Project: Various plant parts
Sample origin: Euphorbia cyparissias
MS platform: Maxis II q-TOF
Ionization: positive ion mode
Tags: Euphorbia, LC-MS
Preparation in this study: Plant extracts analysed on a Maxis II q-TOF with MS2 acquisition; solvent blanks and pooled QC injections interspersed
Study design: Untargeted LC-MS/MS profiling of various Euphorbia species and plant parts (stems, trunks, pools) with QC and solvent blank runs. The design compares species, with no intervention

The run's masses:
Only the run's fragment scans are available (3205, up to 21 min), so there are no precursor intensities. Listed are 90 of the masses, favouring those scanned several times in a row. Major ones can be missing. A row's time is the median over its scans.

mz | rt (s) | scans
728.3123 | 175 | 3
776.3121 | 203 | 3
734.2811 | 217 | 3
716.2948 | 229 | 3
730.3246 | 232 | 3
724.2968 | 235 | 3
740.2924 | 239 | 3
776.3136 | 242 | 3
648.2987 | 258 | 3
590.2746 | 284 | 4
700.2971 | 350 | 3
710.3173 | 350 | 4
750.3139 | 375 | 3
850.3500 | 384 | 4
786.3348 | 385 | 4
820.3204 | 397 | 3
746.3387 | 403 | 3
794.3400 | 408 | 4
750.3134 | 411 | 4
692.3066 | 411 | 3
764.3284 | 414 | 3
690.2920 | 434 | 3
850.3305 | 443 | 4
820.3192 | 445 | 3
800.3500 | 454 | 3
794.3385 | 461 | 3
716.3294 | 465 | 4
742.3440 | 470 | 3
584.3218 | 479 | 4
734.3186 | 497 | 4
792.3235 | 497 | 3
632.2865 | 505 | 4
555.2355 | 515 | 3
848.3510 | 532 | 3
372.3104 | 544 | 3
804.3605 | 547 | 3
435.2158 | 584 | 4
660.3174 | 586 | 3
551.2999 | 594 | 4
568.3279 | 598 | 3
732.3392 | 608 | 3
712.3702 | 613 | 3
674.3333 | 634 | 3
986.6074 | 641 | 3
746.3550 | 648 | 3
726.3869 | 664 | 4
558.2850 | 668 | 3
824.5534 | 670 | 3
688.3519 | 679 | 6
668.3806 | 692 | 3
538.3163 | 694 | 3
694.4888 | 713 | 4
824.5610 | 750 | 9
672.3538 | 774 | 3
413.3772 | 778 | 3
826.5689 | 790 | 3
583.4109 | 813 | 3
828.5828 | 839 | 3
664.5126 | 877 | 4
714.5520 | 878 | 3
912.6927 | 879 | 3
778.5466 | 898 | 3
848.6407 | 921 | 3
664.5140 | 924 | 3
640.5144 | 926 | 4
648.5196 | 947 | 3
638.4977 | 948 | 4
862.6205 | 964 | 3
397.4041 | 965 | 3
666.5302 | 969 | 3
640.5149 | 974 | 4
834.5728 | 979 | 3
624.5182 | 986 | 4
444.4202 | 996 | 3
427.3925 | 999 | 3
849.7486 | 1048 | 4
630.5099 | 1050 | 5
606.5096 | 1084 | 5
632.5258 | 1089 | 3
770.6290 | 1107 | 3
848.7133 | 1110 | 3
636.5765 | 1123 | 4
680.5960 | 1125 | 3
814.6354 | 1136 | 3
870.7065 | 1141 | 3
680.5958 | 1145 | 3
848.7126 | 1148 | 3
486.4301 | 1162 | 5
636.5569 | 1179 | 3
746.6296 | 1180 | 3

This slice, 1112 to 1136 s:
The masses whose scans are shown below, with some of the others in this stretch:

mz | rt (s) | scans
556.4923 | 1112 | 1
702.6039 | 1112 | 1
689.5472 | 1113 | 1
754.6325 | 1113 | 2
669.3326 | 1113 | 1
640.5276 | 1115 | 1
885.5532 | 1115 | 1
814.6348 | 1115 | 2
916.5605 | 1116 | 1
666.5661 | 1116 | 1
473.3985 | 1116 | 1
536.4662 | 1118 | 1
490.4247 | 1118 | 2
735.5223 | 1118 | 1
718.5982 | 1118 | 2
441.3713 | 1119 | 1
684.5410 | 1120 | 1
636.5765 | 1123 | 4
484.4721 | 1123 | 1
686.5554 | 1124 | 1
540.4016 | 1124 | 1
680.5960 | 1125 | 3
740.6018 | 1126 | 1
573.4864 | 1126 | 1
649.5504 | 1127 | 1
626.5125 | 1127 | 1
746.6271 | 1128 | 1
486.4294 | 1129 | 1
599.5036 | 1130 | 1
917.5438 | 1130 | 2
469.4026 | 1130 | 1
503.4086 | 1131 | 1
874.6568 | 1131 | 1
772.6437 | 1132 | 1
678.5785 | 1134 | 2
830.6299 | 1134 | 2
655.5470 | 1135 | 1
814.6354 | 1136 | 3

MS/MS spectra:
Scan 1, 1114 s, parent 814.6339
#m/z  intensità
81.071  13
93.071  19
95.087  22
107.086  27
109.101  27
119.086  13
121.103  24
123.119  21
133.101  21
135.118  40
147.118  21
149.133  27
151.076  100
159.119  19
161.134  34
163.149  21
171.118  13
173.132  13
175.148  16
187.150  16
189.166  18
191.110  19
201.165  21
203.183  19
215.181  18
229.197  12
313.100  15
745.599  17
By mass alone: 171.118 C13H15+, 163.149 C12H19+, 149.133 C11H17+, 133.101 C10H13+, 119.086 C9H11+, 109.101 C8H13+, 107.086 C8H11+, 93.071 C7H9+. Formula: undetermined. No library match.

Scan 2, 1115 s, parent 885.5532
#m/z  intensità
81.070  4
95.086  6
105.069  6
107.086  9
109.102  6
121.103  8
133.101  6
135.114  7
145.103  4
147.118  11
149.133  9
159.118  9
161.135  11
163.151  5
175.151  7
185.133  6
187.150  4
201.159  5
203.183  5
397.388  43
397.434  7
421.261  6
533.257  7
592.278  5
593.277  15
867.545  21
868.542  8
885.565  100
Best ion formula, uncertain: C55H73N4O6+. The call may need more than this one scan. Estimated probability 0.63.
Annotated peaks: 81.070: C6H9+; 95.086: C7H11+; 105.069: C8H9+; 107.086: C8H11+; 109.102: C8H13+; 133.101: C10H13+; 135.114: C5H15N2O2+; 147.118: C11H15+; 149.133: C11H17+; 159.118: C12H15+; 185.133: C14H17+; 201.159: C10H21N2O2+; 397.388: C23H49N4O+; 533.257: C33H33N4O3+; 592.278: C36H38N3O5+; 593.277: C35H37N4O5+; 867.545: C55H71N4O5+ (loss of H2O)
Ranked candidates for C55H72N4O6 [M+H]+: Pheophytin-b, C=Cc1c(C)c2cc3nc(c4c5[nH]c(cc6nc(cc1[nH]2)C(C=O)=C6CC)c(C)c5C(=O)C4C(=O)OC)C(CCC(=O)OCC=C(C)CCCC(C)CCCC(C)CCCC(C)C)C3C, p=30%; other, p=70%

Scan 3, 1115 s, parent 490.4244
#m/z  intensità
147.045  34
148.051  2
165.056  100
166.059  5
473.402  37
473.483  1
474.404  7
Ion formula C31H56NO3+; adduct and structure open.

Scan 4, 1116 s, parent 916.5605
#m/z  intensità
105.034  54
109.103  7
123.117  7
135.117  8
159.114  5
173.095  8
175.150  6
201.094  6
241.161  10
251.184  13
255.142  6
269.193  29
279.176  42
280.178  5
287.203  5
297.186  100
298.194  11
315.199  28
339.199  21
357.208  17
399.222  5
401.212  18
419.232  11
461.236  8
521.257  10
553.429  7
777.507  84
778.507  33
By mass alone: 135.117 C10H15+, 123.117 C9H15+. Formula: undetermined. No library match.

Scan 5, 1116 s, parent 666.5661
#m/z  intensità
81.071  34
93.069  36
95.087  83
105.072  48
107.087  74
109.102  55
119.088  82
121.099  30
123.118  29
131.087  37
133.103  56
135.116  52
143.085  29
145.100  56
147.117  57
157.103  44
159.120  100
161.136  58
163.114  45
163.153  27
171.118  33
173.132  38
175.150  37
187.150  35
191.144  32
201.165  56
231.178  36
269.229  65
Best ion formula, uncertain: C40H76NO6+. A better scan would help confirm this.

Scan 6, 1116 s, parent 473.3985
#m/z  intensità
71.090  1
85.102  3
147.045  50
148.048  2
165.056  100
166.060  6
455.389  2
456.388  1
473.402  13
Best ion formula, uncertain: C31H53O3+. A better scan would help confirm this.

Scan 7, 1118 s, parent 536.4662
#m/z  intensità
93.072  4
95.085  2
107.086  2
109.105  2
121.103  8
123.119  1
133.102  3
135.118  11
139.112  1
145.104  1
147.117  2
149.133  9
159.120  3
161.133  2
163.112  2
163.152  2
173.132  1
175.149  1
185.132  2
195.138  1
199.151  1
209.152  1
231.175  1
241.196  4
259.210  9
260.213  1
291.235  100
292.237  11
Best ion formula, uncertain: C33H62NO4+. A better scan would help confirm this. Some main peaks are unassigned, so the spectrum may be mixed.

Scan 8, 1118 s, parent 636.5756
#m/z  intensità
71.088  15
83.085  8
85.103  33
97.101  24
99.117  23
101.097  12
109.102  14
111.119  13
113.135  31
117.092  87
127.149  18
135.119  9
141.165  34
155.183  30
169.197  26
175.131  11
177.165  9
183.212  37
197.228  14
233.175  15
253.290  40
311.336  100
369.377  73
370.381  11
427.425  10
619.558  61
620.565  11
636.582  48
By mass alone: 127.149 C9H19+, 117.092 C6H13O2+, 109.102 C8H13+, 101.097 C6H13O+, 99.117 C7H15+, 97.101 C7H13+, 83.085 C6H11+. Formula: undetermined. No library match.

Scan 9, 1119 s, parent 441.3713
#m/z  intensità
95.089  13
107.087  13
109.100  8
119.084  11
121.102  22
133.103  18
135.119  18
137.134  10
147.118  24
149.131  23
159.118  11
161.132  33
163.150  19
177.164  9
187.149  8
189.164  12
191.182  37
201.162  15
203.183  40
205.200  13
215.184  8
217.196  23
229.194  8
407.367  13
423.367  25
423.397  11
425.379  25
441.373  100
Ion formula C30H49O2+; adduct and structure open. A better scan would help confirm this.

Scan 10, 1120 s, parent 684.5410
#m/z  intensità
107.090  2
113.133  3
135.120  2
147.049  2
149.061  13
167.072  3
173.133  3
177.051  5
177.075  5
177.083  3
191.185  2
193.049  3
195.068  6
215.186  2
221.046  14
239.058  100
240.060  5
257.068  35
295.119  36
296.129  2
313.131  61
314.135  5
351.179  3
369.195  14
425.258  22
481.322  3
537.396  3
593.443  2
Best ion formula, uncertain: C39H74NO8+.

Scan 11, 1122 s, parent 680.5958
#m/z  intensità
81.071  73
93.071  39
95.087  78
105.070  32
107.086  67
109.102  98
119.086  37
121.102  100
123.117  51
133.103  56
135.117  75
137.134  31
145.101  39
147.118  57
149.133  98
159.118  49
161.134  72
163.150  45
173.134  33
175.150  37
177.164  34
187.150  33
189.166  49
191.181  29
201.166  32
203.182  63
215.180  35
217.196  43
Best ion formula, uncertain: C45H78NO3+. Estimated probability 0.74.
Annotated peaks: 81.071: C6H9+; 105.070: C8H9+; 107.086: C8H11+; 109.102: C8H13+; 119.086: C9H11+; 121.102: C9H13+; 123.117: C9H15+; 135.117: C10H15+; 145.101: C11H13+; 149.133: C11H17+; 159.118: C12H15+; 177.164: C13H21+; 215.180: C16H23+; 217.196: C16H25+

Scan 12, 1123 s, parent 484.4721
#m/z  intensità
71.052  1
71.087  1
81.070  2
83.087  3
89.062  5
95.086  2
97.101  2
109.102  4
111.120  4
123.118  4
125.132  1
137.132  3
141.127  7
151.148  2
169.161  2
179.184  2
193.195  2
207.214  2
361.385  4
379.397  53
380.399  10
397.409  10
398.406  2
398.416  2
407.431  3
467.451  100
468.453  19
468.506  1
Ion formula C30H62NO3+; adduct and structure open. A better scan would help confirm this.

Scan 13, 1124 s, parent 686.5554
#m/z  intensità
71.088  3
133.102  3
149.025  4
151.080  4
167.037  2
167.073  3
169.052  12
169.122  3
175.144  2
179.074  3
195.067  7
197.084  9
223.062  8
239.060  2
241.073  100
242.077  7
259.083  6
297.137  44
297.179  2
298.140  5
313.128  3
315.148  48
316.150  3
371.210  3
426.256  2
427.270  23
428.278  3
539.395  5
Best ion formula, uncertain: C39H76NO8+.

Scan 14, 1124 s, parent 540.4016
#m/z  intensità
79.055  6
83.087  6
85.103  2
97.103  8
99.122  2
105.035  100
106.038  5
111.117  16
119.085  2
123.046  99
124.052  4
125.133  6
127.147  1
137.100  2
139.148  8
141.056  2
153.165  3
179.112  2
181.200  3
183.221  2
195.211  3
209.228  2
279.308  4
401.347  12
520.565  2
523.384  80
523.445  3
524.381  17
By mass alone: 139.148 C10H19+, 125.133 C9H17+, 111.117 C8H15+, 83.087 C6H11+, 79.055 C6H7+. Formula: undetermined. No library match.

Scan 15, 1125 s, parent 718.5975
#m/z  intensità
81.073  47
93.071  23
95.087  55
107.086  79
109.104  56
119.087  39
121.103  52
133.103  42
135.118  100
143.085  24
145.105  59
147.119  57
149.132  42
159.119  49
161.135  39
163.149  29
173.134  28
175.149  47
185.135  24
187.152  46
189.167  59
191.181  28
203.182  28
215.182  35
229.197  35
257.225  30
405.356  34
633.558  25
By mass alone: 163.149 C12H19+, 143.085 C11H11+, 135.118 C10H15+, 107.086 C8H11+, 93.071 C7H9+. Formula: undetermined. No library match.

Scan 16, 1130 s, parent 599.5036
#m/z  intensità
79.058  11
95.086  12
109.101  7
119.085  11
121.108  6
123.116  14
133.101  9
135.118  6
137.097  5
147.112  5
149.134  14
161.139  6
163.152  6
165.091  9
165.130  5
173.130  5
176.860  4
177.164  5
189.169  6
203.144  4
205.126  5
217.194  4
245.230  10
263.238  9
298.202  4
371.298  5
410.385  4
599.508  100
Best ion formula, uncertain: C39H67O4+.

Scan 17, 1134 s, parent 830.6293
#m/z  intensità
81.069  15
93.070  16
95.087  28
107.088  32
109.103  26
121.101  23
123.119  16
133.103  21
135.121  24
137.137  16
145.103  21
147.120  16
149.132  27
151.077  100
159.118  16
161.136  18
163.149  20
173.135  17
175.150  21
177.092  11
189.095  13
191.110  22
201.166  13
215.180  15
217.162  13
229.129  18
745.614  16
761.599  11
By mass alone: 163.149 C12H19+, 159.118 C12H15+, 121.101 C9H13+, 95.087 C7H11+, 93.070 C7H9+, 81.069 C6H9+. Formula: undetermined. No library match.

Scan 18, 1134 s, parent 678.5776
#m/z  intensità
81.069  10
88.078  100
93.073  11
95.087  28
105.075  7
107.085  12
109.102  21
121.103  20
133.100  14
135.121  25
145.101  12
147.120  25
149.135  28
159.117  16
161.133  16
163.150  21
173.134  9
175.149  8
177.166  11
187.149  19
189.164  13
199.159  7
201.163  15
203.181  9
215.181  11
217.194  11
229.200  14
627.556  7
By mass alone: 161.133 C12H17+, 159.117 C12H15+, 109.102 C8H13+, 107.085 C8H11+, 95.087 C7H11+. Formula: undetermined. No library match.

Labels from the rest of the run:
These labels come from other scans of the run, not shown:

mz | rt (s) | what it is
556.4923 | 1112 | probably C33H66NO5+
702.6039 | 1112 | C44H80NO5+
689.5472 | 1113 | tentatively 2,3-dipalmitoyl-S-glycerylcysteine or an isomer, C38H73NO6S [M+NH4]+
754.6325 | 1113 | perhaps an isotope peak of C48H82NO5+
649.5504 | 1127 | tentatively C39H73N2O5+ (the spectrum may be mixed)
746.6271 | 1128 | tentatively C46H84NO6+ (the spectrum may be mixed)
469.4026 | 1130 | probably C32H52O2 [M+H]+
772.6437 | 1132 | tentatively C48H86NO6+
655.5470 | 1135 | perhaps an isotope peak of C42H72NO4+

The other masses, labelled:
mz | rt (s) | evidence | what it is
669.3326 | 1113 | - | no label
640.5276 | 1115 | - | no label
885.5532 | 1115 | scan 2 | tentatively C55H73N4O6+
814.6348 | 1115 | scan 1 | no label
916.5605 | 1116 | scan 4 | no label
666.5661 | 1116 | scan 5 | tentatively C40H76NO6+
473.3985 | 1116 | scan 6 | tentatively C31H53O3+
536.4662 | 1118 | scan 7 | tentatively C33H62NO4+ (the spectrum may be mixed)
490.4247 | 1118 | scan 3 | probably C31H56NO3+
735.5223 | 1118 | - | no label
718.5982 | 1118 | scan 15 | no label
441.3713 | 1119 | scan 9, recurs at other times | probably C30H49O2+ (perhaps background, or a peak's tail)
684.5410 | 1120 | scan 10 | tentatively C39H74NO8+
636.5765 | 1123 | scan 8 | no label
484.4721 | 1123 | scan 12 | probably C30H62NO3+
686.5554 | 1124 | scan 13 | tentatively C39H76NO8+
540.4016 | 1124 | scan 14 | no label
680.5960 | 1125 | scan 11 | tentatively C45H78NO3+
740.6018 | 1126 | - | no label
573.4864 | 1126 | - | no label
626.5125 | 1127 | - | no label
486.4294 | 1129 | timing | probably [M+NH4]+ of the molecule that gives 469.4026 (C32H52O2)
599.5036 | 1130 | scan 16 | tentatively C39H67O4+
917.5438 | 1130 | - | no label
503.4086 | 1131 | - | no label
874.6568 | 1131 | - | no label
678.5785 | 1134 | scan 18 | no label
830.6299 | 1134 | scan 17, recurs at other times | no label (perhaps background, or a peak's tail)
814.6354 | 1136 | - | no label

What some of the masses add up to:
- At 1130 s, 2 masses probably come from one molecule, C32H52O2: 469.4026 [M+H]+ and 486.4294 [M+NH4]+.